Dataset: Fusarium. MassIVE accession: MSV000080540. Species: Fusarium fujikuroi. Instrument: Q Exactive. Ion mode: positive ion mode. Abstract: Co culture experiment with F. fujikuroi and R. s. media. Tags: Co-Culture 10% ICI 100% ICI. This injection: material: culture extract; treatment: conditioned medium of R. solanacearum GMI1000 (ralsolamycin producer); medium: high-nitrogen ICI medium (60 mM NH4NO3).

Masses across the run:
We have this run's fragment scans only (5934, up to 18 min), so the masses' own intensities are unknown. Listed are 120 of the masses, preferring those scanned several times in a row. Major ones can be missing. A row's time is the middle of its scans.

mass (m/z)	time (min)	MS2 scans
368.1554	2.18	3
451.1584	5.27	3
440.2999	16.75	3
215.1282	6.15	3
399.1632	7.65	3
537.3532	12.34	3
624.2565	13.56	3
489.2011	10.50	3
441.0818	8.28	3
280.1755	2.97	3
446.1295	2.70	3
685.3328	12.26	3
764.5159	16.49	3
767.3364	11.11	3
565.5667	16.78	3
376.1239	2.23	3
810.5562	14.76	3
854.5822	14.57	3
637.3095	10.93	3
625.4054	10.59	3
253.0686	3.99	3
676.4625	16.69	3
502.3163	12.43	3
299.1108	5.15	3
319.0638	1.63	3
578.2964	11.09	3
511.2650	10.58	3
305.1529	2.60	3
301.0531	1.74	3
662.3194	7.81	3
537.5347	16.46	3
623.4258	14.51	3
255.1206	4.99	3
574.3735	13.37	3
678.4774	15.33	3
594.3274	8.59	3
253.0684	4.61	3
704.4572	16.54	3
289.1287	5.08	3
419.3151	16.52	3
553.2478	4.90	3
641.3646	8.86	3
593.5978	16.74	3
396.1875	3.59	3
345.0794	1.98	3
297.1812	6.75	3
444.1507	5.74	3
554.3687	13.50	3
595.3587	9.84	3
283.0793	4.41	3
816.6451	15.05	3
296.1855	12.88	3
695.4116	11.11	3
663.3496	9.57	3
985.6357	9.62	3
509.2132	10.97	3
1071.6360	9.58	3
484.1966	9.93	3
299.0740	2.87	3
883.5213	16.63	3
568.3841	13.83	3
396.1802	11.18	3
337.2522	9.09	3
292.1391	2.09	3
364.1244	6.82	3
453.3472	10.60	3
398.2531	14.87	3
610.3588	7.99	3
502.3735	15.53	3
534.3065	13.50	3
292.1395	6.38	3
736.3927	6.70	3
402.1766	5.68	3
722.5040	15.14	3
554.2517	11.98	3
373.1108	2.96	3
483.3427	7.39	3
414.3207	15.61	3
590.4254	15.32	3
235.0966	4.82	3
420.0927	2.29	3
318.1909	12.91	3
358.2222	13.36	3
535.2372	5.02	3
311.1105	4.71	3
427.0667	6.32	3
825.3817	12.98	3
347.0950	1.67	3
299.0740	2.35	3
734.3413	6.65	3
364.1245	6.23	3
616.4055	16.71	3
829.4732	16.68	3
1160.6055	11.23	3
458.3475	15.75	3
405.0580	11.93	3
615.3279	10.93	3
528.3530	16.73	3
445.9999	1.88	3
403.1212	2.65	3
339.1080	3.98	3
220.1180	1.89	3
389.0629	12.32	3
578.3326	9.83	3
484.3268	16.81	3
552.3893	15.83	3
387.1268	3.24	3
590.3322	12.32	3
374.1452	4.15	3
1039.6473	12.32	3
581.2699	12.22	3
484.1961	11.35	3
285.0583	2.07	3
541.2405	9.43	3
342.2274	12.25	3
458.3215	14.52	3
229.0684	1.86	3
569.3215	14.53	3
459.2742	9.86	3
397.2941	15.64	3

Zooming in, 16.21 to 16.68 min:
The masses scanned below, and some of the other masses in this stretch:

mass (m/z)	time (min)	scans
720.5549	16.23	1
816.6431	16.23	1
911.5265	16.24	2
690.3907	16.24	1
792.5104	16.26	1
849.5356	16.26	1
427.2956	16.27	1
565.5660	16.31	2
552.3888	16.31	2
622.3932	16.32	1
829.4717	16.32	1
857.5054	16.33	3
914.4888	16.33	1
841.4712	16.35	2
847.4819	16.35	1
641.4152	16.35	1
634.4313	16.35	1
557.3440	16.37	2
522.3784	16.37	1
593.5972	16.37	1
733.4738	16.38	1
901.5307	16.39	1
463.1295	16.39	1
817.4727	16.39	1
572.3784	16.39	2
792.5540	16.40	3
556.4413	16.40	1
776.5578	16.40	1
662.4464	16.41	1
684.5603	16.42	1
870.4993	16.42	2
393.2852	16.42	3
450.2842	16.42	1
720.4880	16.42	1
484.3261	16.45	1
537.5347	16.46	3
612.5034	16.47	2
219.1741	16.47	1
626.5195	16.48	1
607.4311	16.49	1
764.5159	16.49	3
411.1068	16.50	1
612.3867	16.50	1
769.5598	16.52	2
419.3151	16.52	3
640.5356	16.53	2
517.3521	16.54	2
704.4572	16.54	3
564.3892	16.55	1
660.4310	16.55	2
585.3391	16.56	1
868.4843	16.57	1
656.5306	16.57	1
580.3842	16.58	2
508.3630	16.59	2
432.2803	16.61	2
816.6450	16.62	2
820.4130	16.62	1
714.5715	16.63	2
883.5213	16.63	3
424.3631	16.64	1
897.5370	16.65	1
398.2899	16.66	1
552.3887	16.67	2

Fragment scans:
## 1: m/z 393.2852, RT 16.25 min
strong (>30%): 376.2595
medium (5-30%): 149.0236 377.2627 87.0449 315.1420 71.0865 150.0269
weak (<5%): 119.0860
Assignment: Ion formula probably C21H37N4O3+.
Peak assignments:
- m/z 71.0865 C5H11+
- m/z 87.0449 C4H7O2+
- m/z 119.0860 C9H11+
- m/z 149.0236 C8H5O3+
- m/z 376.2595 C21H34N3O3+
Possible structures for C21H33N3O3 [M+NH4]+ (probability):
- CC(C)(C)C(=O)Nc1cc(NC(=O)C(C)(C)C)cc(NC(=O)C(C)(C)C)c1 25%
- something else 75%

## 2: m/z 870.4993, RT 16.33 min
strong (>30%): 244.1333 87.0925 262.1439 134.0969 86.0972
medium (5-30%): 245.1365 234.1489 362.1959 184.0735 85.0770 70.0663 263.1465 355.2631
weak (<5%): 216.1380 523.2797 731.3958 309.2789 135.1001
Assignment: Fragments with one fitting formula: 134.0969 C9H12N+, 87.0925 C4H11N2+, 86.0972 C5H12N+, 85.0770 C4H9N2+.

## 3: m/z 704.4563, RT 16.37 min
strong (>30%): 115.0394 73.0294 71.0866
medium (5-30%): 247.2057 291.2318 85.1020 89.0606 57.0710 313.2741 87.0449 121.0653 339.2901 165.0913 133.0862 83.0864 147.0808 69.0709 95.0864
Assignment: Likely formula C36H62O12 ([M+NH4]+, ion C36H66NO12+).
Peak assignments:
- m/z 57.0710 C4H9+
- m/z 69.0709 C5H9+
- m/z 71.0866 C5H11+
- m/z 73.0294 C3H5O2+
- m/z 83.0864 C6H11+
- m/z 85.1020 C6H13+
- m/z 87.0449 C4H7O2+
- m/z 89.0606 C4H9O2+
- m/z 95.0864 C7H11+
- m/z 115.0394 C5H7O3+
- m/z 121.0653 C8H9O+
- m/z 133.0862 C6H13O3+
- m/z 147.0808 C10H11O+
- m/z 165.0913 C10H13O2+
- m/z 247.2057 C17H27O+
- m/z 291.2318 C19H31O2+
- m/z 313.2741 C19H37O3+
- m/z 339.2901 C21H39O3+

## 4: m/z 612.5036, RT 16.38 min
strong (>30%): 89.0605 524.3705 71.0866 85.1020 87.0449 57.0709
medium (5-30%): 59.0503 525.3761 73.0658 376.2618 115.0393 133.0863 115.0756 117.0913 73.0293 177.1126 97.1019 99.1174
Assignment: Likely formula C32H66O9 ([M+NH4]+, ion C32H70NO9+). Likely class: Organooxygen compounds.
Peak assignments:
- m/z 57.0709 C4H9+
- m/z 59.0503 C3H7O+
- m/z 71.0866 C5H11+
- m/z 73.0293 C3H5O2+
- m/z 73.0658 C4H9O+
- m/z 85.1020 C6H13+
- m/z 87.0449 C4H7O2+
- m/z 97.1019 C7H13+
- m/z 99.1174 C7H15+
- m/z 115.0393 C5H7O3+
- m/z 115.0756 C6H11O2+
- m/z 117.0913 C6H13O2+
Possible structures for C32H66O9 [M+NH4]+ (probability):
- CCCCCCCCCCCCCCCCOCCOCCOCCOCCOCCOCCOCCOCCO 23%
- CCCCCCCCCCCCCCCOCC(C)OCCOCCOCCOCCOCCOCCOCCO 8%
- CCCCCCCCCCCCCCOCC(C)OCC(C)OCCOCCOCCOCCOCCOCCO 6%
- something else 63%

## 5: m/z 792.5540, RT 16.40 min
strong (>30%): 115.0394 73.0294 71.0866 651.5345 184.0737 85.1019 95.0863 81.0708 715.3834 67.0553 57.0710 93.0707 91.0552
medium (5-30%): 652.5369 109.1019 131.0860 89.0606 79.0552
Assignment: Ion formula C45H79NO8P+; adduct and structure open. Likely class: Glycerophospholipids.
Peak assignments:
- m/z 57.0710 C4H9+
- m/z 67.0553 C5H7+
- m/z 71.0866 C5H11+
- m/z 73.0294 C3H5O2+
- m/z 79.0552 C6H7+
- m/z 81.0708 C6H9+
- m/z 85.1019 C6H13+
- m/z 91.0552 C7H7+
- m/z 93.0707 C7H9+
- m/z 95.0863 C7H11+
- m/z 109.1019 C8H13+
- m/z 115.0394 C5H7O3+
- m/z 131.0860 C10H11+
- m/z 184.0737 C5H15NO4P+

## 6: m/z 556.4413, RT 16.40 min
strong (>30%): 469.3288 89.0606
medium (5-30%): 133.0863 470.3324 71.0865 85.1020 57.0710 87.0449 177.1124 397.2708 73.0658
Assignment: Ion formula C28H62NO9+; adduct and structure open.
Peak assignments:
- m/z 57.0710 C4H9+
- m/z 71.0865 C5H11+
- m/z 73.0658 C4H9O+
- m/z 85.1020 C6H13+
- m/z 87.0449 C4H7O2+
- m/z 89.0606 C4H9O2+
- m/z 133.0863 C6H13O3+
- m/z 177.1124 C8H17O4+

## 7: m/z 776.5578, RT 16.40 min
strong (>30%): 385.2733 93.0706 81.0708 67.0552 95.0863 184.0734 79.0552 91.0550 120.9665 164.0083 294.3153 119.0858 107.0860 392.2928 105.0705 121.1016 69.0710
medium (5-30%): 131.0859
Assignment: Ion formula C45H79NO7P+; adduct and structure open. Likely class: Glycerophospholipids.
Peak assignments:
- m/z 67.0552 C5H7+
- m/z 69.0710 C5H9+
- m/z 79.0552 C6H7+
- m/z 81.0708 C6H9+
- m/z 91.0550 C7H7+
- m/z 93.0706 C7H9+
- m/z 95.0863 C7H11+
- m/z 105.0705 C8H9+
- m/z 107.0860 C8H11+
- m/z 119.0858 C9H11+
- m/z 121.1016 C9H13+
- m/z 131.0859 C10H11+
- m/z 184.0734 C5H15NO4P+
- m/z 294.3153 C20H40N+
- m/z 392.2928 C20H43NO4P+

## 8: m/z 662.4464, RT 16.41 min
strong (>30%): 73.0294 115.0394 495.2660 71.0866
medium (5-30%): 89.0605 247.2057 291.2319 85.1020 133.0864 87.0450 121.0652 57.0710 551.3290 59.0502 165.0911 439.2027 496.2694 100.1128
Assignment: Likely formula C34H60O11 ([M+NH4]+, ion C34H64NO11+).
Peak assignments:
- m/z 57.0710 C4H9+
- m/z 59.0502 C3H7O+
- m/z 71.0866 C5H11+
- m/z 73.0294 C3H5O2+
- m/z 85.1020 C6H13+
- m/z 87.0450 C4H7O2+
- m/z 89.0605 C4H9O2+
- m/z 115.0394 C5H7O3+
- m/z 121.0652 C8H9O+
- m/z 133.0864 C6H13O3+
- m/z 165.0911 C10H13O2+
- m/z 247.2057 C17H27O+
- m/z 291.2319 C19H31O2+

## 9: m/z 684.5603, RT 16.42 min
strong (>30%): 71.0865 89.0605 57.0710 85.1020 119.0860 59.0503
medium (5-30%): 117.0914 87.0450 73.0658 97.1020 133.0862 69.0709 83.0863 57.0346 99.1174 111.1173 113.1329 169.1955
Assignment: Likely formula C36H74O10 ([M+NH4]+, ion C36H78NO10+). Likely class: Organooxygen compounds.
Peak assignments:
- m/z 57.0346 C3H5O+
- m/z 57.0710 C4H9+
- m/z 59.0503 C3H7O+
- m/z 69.0709 C5H9+
- m/z 71.0865 C5H11+
- m/z 73.0658 C4H9O+
- m/z 83.0863 C6H11+
- m/z 85.1020 C6H13+
- m/z 87.0450 C4H7O2+
- m/z 97.1020 C7H13+
- m/z 99.1174 C7H15+
- m/z 111.1173 C8H15+
- m/z 113.1329 C8H17+
- m/z 117.0914 C6H13O2+
- m/z 119.0860 C9H11+
- m/z 169.1955 C12H25+
Possible structures for C36H74O10 [M+NH4]+ (probability):
- CCCCCCCCCCCCOCC(C)OCC(C)OCC(C)OCC(C)OCC(C)OCC(C)OCCOCCOCCO 23%
- CCCCCCCCCCCCCCCCCCOCCOCCOCCOCCOCCOCCOCCOCCOCCO 6%
- CCCCCCCCCCCCCCOCC(C)OCC(C)OCC(C)OCC(C)OCCOCCOCCOCCOCCO 4%
- something else 67%

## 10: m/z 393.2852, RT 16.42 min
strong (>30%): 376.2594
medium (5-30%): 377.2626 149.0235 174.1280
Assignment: Ion formula probably C21H37N4O3+.
Peak assignments:
- m/z 149.0235 C8H5O3+
- m/z 174.1280 C12H16N+
- m/z 376.2594 C21H34N3O3+
Possible structures for C21H33N3O3 [M+NH4]+ (probability):
- CC(C)(C)C(=O)Nc1cc(NC(=O)C(C)(C)C)cc(NC(=O)C(C)(C)C)c1 25%
- something else 75%

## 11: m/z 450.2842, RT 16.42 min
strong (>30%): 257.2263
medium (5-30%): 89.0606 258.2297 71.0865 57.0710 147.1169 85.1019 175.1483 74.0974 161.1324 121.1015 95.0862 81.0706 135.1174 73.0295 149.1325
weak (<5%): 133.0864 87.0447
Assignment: Ion formula probably C25H40NO6+.
Peak assignments:
- m/z 57.0710 C4H9+
- m/z 71.0865 C5H11+
- m/z 73.0295 C3H5O2+
- m/z 81.0706 C6H9+
- m/z 85.1019 C6H13+
- m/z 87.0447 C4H7O2+
- m/z 95.0862 C7H11+
- m/z 121.1015 C9H13+
- m/z 135.1174 C10H15+
- m/z 147.1169 C11H15+
- m/z 149.1325 C11H17+
- m/z 161.1324 C12H17+
- m/z 175.1483 C13H19+
- m/z 257.2263 C19H29+

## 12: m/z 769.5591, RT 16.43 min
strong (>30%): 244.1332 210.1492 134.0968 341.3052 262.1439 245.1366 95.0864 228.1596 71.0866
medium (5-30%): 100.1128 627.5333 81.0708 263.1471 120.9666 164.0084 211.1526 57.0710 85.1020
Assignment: Fragments with one fitting formula: 134.0968 C9H12N+, 100.1128 C6H14N+, 95.0864 C7H11+, 85.1020 C6H13+, 81.0708 C6H9+.

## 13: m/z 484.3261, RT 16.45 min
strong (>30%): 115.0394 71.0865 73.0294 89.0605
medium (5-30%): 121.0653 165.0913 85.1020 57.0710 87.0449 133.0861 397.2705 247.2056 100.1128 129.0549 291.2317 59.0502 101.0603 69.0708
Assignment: Likely formula C26H42O7 ([M+NH4]+, ion C26H46NO7+).
Peak assignments:
- m/z 57.0710 C4H9+
- m/z 59.0502 C3H7O+
- m/z 69.0708 C5H9+
- m/z 71.0865 C5H11+
- m/z 73.0294 C3H5O2+
- m/z 85.1020 C6H13+
- m/z 87.0449 C4H7O2+
- m/z 101.0603 C5H9O2+
- m/z 115.0394 C5H7O3+
- m/z 121.0653 C8H9O+
- m/z 129.0549 C6H9O3+
- m/z 165.0913 C10H13O2+
- m/z 247.2056 C17H27O+
- m/z 291.2317 C19H31O2+

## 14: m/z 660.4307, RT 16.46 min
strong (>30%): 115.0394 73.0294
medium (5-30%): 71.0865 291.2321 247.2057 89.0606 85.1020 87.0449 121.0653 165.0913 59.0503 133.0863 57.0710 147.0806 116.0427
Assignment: Likely formula C34H58O11 ([M+NH4]+, ion C34H62NO11+).
Peak assignments:
- m/z 57.0710 C4H9+
- m/z 59.0503 C3H7O+
- m/z 71.0865 C5H11+
- m/z 73.0294 C3H5O2+
- m/z 85.1020 C6H13+
- m/z 87.0449 C4H7O2+
- m/z 89.0606 C4H9O2+
- m/z 115.0394 C5H7O3+
- m/z 121.0653 C8H9O+
- m/z 133.0863 C6H13O3+
- m/z 147.0806 C10H11O+
- m/z 165.0913 C10H13O2+
- m/z 247.2057 C17H27O+
- m/z 291.2321 C19H31O2+

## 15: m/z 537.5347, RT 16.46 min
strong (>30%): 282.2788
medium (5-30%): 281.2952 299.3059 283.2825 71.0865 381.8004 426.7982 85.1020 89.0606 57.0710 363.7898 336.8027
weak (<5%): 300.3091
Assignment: Ion formula C34H69N2O2+; adduct and structure open.

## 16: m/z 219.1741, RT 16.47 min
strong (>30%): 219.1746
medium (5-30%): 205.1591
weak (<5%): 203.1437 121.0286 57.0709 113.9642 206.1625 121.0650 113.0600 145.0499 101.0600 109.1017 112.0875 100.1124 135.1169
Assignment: Ion formula C15H23O+; adduct and structure open. May be an in-source fragment.
Peak assignments:
- m/z 57.0709 C4H9+
- m/z 109.1017 C8H13+
- m/z 121.0650 C8H9O+
- m/z 135.1169 C10H15+
- m/z 203.1437 C14H19O+
- m/z 205.1591 C14H21O+
- m/z 219.1746 precursor

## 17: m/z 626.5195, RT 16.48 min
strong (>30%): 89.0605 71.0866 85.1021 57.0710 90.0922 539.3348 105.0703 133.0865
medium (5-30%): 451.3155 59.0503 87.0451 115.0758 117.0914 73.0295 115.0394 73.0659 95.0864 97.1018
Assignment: Ion formula C33H72NO9+; adduct and structure open. Likely class: Organooxygen compounds.
Peak assignments:
- m/z 57.0710 C4H9+
- m/z 59.0503 C3H7O+
- m/z 71.0866 C5H11+
- m/z 73.0295 C3H5O2+
- m/z 73.0659 C4H9O+
- m/z 85.1021 C6H13+
- m/z 87.0451 C4H7O2+
- m/z 95.0864 C7H11+
- m/z 97.1018 C7H13+
- m/z 105.0703 C8H9+
- m/z 115.0394 C5H7O3+
- m/z 115.0758 C6H11O2+
- m/z 117.0914 C6H13O2+

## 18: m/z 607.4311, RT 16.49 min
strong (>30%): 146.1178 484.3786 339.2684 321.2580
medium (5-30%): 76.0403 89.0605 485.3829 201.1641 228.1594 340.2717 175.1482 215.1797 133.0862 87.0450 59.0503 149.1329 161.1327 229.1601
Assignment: Likely formula C34H55NO7 ([M+NH4]+, ion C34H59N2O7+). Likely class: Steroids and steroid derivatives.
Peak assignments:
- m/z 59.0503 C3H7O+
- m/z 76.0403 C2H6NO2+
- m/z 87.0450 C4H7O2+
- m/z 146.1178 C7H16NO2+
- m/z 149.1329 C11H17+
- m/z 161.1327 C12H17+
- m/z 175.1482 C13H19+
- m/z 201.1641 C15H21+
- m/z 215.1797 C16H23+
- m/z 228.1594 C12H22NO3+
- m/z 321.2580 C24H33+
- m/z 339.2684 C24H35O+
- m/z 484.3786 C31H50NO3+

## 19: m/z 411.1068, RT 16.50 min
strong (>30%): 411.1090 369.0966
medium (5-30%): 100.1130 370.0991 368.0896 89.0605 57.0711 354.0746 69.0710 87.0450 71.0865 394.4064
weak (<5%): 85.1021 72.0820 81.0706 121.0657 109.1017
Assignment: Neutral losses: C2H2O to 369.0966. Fragments with one fitting formula: 100.1130 C6H14N+, 89.0605 C4H9O2+, 87.0450 C4H7O2+, 85.1021 C6H13+, 71.0865 C5H11+. Commonly read as 89.0605 (polyethylene glycol unit), though other structures fit.

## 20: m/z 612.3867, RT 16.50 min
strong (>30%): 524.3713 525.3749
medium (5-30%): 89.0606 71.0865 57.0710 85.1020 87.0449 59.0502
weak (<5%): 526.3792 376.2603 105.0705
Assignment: Elutes with scan 18, and together they fit one molecule, C34H55NO7, as [M+NH4]+ there and [M+Na]+ here. So this ion is probably C34H55NNaO7+.
Peak assignments:
- m/z 57.0710 C4H9+
- m/z 59.0502 C3H7O+
- m/z 71.0865 C5H11+
- m/z 85.1020 C6H13+
- m/z 87.0449 C4H7O2+
- m/z 105.0705 C8H9+
- m/z 524.3713 C31H51NNaO4+

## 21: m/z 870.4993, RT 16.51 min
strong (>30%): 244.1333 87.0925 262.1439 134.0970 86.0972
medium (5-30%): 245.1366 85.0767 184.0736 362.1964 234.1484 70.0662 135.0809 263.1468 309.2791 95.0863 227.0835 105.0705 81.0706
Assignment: Fragments with one fitting formula: 135.0809 C9H11O+, 134.0970 C9H12N+, 105.0705 C8H9+, 95.0863 C7H11+, 87.0925 C4H11N2+, 86.0972 C5H12N+, 85.0767 C4H9N2+, 81.0706 C6H9+.

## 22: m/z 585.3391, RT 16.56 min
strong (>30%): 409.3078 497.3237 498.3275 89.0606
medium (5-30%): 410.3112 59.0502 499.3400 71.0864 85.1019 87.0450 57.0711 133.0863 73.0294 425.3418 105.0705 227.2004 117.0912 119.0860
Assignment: Neutral losses: C3H2O3 to 499.3400, C6H8O6 to 409.3078. Fragments with one fitting formula: 133.0863 C6H13O3+, 119.0860 C9H11+, 117.0912 C6H13O2+, 105.0705 C8H9+, 89.0606 C4H9O2+, 87.0450 C4H7O2+, 85.1019 C6H13+, 71.0864 C5H11+. Commonly read as 89.0606 (polyethylene glycol unit), though other structures fit.

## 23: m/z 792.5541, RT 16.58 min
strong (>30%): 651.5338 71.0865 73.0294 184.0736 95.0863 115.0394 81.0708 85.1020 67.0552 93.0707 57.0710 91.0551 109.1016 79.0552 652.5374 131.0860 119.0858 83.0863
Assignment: Ion formula C45H79NO8P+; adduct and structure open.
Peak assignments:
- m/z 57.0710 C4H9+
- m/z 67.0552 C5H7+
- m/z 71.0865 C5H11+
- m/z 73.0294 C3H5O2+
- m/z 79.0552 C6H7+
- m/z 81.0708 C6H9+
- m/z 83.0863 C6H11+
- m/z 85.1020 C6H13+
- m/z 91.0551 C7H7+
- m/z 93.0707 C7H9+
- m/z 95.0863 C7H11+
- m/z 109.1016 C8H13+
- m/z 115.0394 C5H7O3+
- m/z 119.0858 C9H11+
- m/z 131.0860 C10H11+
- m/z 184.0736 C5H15NO4P+

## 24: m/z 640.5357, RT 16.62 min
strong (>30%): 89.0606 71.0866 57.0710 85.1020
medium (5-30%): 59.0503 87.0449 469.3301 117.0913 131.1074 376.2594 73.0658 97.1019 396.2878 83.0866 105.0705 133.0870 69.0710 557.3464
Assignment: Tentatively CCCCCCCCCCCCCCCCCCOCCOCCOCCOCCOCCOCCOCCOCCO or a related isomer (C34H70O9, [M+NH4]+). Likely class: Organooxygen compounds.
Peak assignments:
- m/z 57.0710 C4H9+
- m/z 59.0503 C3H7O+
- m/z 69.0710 C5H9+
- m/z 71.0866 C5H11+
- m/z 73.0658 C4H9O+
- m/z 83.0866 C6H11+
- m/z 85.1020 C6H13+
- m/z 87.0449 C4H7O2+
- m/z 97.1019 C7H13+
- m/z 105.0705 C8H9+
- m/z 117.0913 C6H13O2+
- m/z 131.1074 C7H15O2+

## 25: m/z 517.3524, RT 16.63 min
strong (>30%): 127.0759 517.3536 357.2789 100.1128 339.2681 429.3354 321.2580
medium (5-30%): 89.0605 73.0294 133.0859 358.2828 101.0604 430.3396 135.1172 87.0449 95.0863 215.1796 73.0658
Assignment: Ion formula probably C31H49O6+. May be an in-source fragment.
Peak assignments:
- m/z 73.0294 C3H5O2+
- m/z 73.0658 C4H9O+
- m/z 87.0449 C4H7O2+
- m/z 95.0863 C7H11+
- m/z 101.0604 C5H9O2+
- m/z 127.0759 C7H11O2+
- m/z 135.1172 C10H15+
- m/z 215.1796 C16H23+
- m/z 321.2580 C24H33+
- m/z 339.2681 C24H35O+
- m/z 357.2789 C24H37O2+
- m/z 517.3536 precursor

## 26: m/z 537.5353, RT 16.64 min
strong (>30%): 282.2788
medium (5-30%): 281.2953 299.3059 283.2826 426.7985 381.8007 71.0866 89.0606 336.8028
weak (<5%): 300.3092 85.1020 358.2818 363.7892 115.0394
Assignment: Ion formula C34H69N2O2+; adduct and structure open.

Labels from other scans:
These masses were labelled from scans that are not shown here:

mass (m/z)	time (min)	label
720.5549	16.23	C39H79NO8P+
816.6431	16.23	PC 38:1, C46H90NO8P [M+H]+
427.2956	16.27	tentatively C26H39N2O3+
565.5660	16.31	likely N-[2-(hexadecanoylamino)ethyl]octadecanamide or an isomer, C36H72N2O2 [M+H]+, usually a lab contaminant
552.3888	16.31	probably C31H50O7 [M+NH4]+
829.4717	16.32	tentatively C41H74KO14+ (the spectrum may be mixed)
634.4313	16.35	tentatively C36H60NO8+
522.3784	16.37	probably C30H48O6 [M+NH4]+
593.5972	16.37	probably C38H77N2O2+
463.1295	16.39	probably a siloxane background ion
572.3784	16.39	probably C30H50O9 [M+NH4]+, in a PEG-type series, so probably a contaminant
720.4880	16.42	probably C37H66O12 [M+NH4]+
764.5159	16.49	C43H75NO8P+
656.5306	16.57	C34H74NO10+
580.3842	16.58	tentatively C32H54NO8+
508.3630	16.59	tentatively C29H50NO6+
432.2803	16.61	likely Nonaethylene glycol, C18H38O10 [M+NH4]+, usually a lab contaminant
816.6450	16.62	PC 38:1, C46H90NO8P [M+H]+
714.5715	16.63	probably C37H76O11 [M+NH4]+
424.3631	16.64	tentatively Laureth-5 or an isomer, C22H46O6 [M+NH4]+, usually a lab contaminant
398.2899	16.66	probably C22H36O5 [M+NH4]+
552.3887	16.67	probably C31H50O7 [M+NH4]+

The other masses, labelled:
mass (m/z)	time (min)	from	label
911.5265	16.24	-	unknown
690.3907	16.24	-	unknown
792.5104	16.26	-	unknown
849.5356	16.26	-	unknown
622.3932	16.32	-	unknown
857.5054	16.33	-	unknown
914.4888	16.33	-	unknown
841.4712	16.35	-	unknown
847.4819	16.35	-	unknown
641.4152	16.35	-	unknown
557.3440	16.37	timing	probably [M+Na]+ of the molecule that gives 552.3888 (C31H50O7)
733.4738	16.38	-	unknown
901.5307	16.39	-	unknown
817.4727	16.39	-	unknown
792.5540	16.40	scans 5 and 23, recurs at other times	C45H79NO8P+ (perhaps background, or a peak's tail)
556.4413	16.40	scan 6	C28H62NO9+
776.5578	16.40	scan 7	C45H79NO7P+
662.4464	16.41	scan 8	probably C34H60O11 [M+NH4]+
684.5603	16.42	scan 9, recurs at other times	probably C36H74O10 [M+NH4]+ (perhaps background, or a peak's tail)
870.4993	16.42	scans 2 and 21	unknown
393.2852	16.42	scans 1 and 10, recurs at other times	tentatively C21H37N4O3+ (perhaps background, or a peak's tail)
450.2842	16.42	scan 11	tentatively C25H40NO6+
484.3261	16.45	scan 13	probably C26H42O7 [M+NH4]+
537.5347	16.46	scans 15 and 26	probably C34H69N2O2+
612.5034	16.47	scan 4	probably C32H66O9 [M+NH4]+
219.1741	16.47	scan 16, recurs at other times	C15H23O+ (perhaps background, or a peak's tail)
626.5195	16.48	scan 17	C33H72NO9+
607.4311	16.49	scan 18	probably C34H55NO7 [M+NH4]+
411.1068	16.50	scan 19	unknown
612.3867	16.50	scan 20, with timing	probably [M+Na]+ of the molecule that gives 607.4311 (C34H55NO7)
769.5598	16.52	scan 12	unknown
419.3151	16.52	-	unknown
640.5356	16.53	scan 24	tentatively CCCCCCCCCCCCCCCCCCOCCOCCOCCOCCOCCOCCOCCOCCO or an isomer, C34H70O9 [M+NH4]+, usually a lab contaminant
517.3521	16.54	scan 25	tentatively C31H49O6+
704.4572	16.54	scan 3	probably C36H62O12 [M+NH4]+, in a PEG-type series, so probably a contaminant
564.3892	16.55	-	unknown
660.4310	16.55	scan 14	probably C34H58O11 [M+NH4]+, in a PEG-type series, so probably a contaminant
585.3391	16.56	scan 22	unknown
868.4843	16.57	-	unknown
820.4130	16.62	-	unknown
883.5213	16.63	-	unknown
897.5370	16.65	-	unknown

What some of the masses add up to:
- At 16.31 min, 2 masses probably come from one molecule, C31H50O7: 552.3888 [M+NH4]+ and 557.3440 [M+Na]+.
- At 16.49 min, 2 masses probably come from one molecule, C34H55NO7: 607.4311 [M+NH4]+ and 612.3867 [M+Na]+.